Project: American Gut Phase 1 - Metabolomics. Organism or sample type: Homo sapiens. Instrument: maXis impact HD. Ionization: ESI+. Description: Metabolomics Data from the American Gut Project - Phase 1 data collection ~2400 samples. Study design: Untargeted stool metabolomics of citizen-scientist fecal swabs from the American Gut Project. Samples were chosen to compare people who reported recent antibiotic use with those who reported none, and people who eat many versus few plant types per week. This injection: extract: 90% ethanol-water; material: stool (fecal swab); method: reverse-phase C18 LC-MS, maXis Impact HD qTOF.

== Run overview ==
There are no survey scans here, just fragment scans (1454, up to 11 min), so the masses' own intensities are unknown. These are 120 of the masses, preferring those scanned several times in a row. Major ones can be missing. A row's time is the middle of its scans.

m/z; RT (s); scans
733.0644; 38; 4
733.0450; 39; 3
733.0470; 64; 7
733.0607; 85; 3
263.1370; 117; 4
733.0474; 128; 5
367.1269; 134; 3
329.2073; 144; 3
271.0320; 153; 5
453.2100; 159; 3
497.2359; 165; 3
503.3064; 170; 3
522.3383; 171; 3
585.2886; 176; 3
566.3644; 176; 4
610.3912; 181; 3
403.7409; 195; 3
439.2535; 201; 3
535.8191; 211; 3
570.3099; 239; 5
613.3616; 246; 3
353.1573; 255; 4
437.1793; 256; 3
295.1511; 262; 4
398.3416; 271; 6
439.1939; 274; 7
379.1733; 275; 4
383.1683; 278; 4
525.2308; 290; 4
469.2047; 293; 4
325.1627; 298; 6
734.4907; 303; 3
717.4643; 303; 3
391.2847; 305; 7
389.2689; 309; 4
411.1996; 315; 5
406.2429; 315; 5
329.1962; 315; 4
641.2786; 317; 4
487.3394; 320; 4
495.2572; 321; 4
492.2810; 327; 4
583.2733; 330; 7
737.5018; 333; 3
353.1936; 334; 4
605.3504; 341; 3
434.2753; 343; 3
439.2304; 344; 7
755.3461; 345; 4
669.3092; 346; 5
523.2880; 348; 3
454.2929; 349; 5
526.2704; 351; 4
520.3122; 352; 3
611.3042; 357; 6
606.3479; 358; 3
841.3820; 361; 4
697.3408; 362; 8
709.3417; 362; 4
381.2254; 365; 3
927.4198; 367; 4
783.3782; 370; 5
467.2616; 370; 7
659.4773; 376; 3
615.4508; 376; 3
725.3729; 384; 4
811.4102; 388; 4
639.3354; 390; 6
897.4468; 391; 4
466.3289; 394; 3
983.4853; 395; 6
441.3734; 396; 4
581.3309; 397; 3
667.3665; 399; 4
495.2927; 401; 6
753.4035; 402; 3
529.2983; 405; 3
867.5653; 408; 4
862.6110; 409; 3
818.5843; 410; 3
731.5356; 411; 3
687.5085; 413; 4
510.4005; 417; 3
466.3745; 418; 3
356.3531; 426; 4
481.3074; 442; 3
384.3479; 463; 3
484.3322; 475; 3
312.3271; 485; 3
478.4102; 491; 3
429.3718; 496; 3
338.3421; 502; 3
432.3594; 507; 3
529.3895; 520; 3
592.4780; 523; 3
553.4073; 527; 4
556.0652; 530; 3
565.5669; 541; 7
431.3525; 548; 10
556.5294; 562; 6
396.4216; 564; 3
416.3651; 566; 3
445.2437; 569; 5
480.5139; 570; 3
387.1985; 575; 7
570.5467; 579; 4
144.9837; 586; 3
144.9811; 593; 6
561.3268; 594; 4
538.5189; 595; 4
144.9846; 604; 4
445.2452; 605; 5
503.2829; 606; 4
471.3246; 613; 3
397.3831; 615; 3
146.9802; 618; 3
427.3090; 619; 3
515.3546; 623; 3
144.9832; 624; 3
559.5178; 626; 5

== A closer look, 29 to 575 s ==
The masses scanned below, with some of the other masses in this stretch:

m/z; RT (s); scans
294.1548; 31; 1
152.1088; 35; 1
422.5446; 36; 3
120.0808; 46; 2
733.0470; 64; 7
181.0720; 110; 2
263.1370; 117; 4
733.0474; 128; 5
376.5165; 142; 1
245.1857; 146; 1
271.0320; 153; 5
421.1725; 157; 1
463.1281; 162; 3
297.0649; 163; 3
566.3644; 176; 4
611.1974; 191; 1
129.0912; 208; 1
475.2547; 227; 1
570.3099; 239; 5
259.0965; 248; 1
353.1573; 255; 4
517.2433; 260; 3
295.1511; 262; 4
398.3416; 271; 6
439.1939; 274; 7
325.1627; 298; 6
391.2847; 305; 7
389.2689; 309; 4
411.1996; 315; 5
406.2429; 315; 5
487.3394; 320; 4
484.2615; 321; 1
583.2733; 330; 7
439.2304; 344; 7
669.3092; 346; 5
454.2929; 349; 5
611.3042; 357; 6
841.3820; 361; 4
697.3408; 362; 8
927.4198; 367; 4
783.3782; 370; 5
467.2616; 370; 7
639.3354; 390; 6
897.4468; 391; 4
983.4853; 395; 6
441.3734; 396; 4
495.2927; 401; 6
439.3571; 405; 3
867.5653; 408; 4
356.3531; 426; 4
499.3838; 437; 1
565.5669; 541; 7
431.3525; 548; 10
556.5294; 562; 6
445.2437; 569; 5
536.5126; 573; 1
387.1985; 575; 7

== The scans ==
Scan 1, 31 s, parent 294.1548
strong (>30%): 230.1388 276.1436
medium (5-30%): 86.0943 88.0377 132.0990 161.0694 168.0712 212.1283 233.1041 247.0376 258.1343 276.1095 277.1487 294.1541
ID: Ion C12H24NO7+, likely [M+H]+ of C12H23NO7; structure open. Confidence 0.91.
Peaks: 294.1541 = C12H24NO7+ precursor; 276.1436 = C12H22NO6+ (H2O lost); 258.1343 = C12H20NO5+ (2 H2O lost); 230.1388 = C11H20NO4+ (CH2O2 + H2O lost); 212.1283 = C11H18NO3+

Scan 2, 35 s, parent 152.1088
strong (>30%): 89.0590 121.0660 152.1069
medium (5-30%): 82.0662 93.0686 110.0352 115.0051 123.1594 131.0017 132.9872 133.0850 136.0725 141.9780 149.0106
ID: Losses from the precursor: CH5N to 121.0660. No confident formula. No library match.

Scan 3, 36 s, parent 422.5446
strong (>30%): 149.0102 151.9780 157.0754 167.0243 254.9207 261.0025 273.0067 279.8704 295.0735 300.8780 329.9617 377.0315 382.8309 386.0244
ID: Small ions: 157.0754 C10H9N2+. No confident formula. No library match.

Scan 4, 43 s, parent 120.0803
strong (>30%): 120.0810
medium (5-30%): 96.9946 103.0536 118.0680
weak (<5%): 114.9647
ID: Best ion formula, uncertain: C8H10N+.

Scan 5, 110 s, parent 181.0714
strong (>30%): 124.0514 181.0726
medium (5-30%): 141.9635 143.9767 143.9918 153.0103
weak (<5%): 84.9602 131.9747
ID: Ion formula C7H9N4O2+; adduct and structure open. A better scan would help confirm this.

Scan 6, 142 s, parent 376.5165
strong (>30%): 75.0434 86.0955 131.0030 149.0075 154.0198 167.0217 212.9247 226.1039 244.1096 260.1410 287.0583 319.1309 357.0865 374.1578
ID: Small ions: 86.0955 C5H12N+, 75.0434 C3H7O2+. Possible markers: 86.0955 (leucine or isoleucine immonium). No confident formula. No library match.

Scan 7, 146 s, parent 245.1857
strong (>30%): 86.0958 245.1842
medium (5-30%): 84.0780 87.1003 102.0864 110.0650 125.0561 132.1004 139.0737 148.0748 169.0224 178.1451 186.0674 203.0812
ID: Ion C12H25N2O3+, likely [M+H]+ of C12H24N2O3; structure open. Confidence 0.93. Likely class: Carboxylic acids and derivatives.
Peaks: 245.1842 = C12H25N2O3+ precursor; 86.0958 = C5H12N+
Structure candidates for C12H24N2O3 [M+H]+, most likely first: Leucylleucine, CC(C)CC(N)C(=O)NC(CC(C)C)C(=O)O, p=0.26; H-Leu-Ile-OH, CCC(C)C(NC(=O)C(N)CC(C)C)C(=O)O, p=0.10; 2-[[(2S)-2-amino-4-methylpentanoyl]amino]hexanoic acid, CCCCC(NC(=O)C(N)CC(C)C)C(=O)O, p=0.07; H-Ile-Leu-OH, CCC(C)C(N)C(=O)NC(CC(C)C)C(=O)O, p=0.04; none of these, p=0.53

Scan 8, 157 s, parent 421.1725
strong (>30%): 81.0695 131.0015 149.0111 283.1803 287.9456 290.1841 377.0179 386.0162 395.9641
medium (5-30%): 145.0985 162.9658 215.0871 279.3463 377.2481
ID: Small ions: 81.0695 C6H9+. No confident formula. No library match.

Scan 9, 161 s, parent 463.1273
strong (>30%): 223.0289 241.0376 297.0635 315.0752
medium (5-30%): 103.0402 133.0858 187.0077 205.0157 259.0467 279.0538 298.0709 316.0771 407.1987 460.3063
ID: Formula candidates: C21H24N2O8P+ 0.12; C20H23N4O7S+ 0.09. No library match.

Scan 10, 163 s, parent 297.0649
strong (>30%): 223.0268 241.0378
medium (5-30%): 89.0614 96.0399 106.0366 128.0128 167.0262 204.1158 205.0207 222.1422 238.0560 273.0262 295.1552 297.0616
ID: Formula candidates: C11H13N4O4S+ 0.12. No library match.

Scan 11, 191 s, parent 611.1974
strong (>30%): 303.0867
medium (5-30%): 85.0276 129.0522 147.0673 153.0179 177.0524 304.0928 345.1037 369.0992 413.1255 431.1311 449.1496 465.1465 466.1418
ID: [M+H]+ of C28H34O15; probably Neohesperidin, COc1ccc(C2CC(=O)c3c(O)cc(OC4OC(CO)C(O)C(O)C4OC4OC(C)C(O)C(O)C4O)cc3O2)cc1O or a near isomer. Confidence 0.89. Likely class: Flavonoids. A better scan would help confirm this.
Peaks: 431.1311 = C22H23O9+; 413.1255 = C15H25O13+; 345.1037 = C11H21O12+; 303.0867 = C16H15O6+; 153.0179 = C7H5O4+; 85.0276 = C4H5O2+

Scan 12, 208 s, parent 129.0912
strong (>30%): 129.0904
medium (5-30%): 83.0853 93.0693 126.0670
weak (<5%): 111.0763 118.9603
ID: Ion C7H13O2+, likely [M+H]+ of C7H12O2; structure open. Confidence 0.89.
Peaks: 129.0904 = C7H13O2+ precursor; 93.0693 = C7H9+ (2 H2O lost); 83.0853 = C6H11+ (CH2O2 lost)
Structure candidates for C7H12O2 [M+H]+, most likely first: 2,5-dimethyl-6-oxabicyclo[3.1.0]hexan-2-ol, CC1(O)CCC2(C)OC12, p=0.08; 8-oxabicyclo[5.1.0]octan-4-ol, OC1CCC2OC2CC1, p=0.05; 2,4-dimethyloxolane-2-carbaldehyde, CC1COC(C)(C=O)C1, p=0.05; none of these, p=0.82

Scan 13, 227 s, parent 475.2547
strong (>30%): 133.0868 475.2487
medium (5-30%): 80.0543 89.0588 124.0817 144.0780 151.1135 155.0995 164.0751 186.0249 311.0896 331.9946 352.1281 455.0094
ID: Small ions: 89.0588 C4H9O2+. Possible markers: 89.0588 (polyethylene glycol unit). No confident formula. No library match.

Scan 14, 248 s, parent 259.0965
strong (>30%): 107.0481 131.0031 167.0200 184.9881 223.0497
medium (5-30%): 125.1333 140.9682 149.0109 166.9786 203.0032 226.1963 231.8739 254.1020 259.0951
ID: Best ion formula, uncertain: C15H15O4+. Some main peaks are unassigned, so the spectrum may be mixed.

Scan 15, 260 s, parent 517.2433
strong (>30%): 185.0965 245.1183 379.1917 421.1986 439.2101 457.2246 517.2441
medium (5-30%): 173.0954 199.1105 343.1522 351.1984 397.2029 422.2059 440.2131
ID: Ion C28H37O9+, likely [M+H]+ of C28H36O9; structure open. Confidence 0.93.
Peaks: 517.2441 = C28H37O9+ precursor; 439.2101 = C26H31O6+ (C2H6O3 lost); 422.2059 = C26H30O5+•; 421.1986 = C26H29O5+; 379.1917 = C24H27O4+; 343.1522 = C20H23O5+; 199.1105 = C14H15O+; 185.0965 = C13H13O+; 173.0954 = C12H13O+

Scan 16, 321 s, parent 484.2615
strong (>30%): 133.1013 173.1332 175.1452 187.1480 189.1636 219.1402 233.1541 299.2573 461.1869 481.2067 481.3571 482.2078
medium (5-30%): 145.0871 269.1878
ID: Small ions: 173.1332 C13H17+, 133.1013 C10H13+. No confident formula. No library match.

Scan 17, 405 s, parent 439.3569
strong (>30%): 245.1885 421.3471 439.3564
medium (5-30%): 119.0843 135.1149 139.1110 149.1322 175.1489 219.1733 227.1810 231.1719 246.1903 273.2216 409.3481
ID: Ion formula C30H47O2+; adduct and structure open. Confidence 1.00.
Peaks: 439.3564 = C30H47O2+ precursor; 421.3471 = C30H45O+ (H2O lost); 409.3481 = C29H45O+ (CH2O lost); 273.2216 = C19H29O+; 245.1885 = C17H25O+; 219.1733 = C15H23O+; 175.1489 = C13H19+; 149.1322 = C11H17+; 139.1110 = C9H15O+; 119.0843 = C9H11+

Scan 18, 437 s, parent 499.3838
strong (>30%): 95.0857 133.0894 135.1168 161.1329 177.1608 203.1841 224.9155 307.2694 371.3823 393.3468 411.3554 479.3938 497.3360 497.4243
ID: Small ions: 161.1329 C12H17+, 135.1168 C10H15+, 95.0857 C7H11+. No confident formula. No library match.

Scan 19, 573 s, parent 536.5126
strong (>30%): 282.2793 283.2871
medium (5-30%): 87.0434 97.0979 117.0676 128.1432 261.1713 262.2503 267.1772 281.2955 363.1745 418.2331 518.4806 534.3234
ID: Small ions: 128.1432 C8H18N+, 87.0434 C4H7O2+. No confident formula. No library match.

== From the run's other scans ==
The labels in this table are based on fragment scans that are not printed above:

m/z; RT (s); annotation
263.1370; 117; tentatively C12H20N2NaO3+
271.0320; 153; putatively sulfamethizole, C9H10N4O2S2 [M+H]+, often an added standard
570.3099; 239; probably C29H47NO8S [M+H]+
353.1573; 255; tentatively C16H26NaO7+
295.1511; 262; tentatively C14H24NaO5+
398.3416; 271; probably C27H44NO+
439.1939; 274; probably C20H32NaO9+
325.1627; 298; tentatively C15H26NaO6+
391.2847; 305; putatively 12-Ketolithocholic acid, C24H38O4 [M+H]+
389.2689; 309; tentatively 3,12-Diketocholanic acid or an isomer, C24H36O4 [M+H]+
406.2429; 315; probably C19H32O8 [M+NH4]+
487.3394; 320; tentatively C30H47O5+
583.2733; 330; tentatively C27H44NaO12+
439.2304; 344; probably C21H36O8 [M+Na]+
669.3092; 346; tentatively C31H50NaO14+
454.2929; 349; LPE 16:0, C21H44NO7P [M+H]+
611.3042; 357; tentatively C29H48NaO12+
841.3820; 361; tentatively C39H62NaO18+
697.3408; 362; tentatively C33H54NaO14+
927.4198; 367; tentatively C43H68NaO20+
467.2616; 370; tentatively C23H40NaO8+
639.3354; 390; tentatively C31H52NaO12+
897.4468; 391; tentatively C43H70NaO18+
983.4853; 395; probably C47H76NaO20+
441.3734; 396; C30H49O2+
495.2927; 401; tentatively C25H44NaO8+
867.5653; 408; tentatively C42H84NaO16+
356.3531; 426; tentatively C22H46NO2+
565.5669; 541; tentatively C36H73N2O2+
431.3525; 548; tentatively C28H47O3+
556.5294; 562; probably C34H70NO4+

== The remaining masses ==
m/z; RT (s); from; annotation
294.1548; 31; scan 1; probably C12H23NO7 [M+H]+
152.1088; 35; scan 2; unknown
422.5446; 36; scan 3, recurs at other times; unknown (perhaps background, or a peak's tail)
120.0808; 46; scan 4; tentatively C8H10N+
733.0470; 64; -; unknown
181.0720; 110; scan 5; probably C7H9N4O2+
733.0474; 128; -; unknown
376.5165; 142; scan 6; unknown
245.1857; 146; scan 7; probably C12H24N2O3 [M+H]+
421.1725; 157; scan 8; unknown
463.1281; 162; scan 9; unknown
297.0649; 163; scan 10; unknown
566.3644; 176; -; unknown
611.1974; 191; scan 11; likely Neohesperidin or an isomer, C28H34O15 [M+H]+
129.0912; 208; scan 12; probably C7H12O2 [M+H]+
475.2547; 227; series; probably an ethoxylated polymer, in a series with steps of C2H4O
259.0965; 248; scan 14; tentatively C15H15O4+ (the spectrum may be mixed)
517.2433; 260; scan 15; probably C28H36O9 [M+H]+
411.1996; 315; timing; probably [M+Na]+ of the molecule that gives 406.2429 (C19H32O8)
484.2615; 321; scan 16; unknown
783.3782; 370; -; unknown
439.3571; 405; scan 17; C30H47O2+
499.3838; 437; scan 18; unknown
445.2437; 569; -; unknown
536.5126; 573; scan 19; unknown
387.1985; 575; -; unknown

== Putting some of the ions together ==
- At 315 s, 2 masses probably come from one molecule, C19H32O8: 406.2429 [M+NH4]+ and 411.1996 [M+Na]+.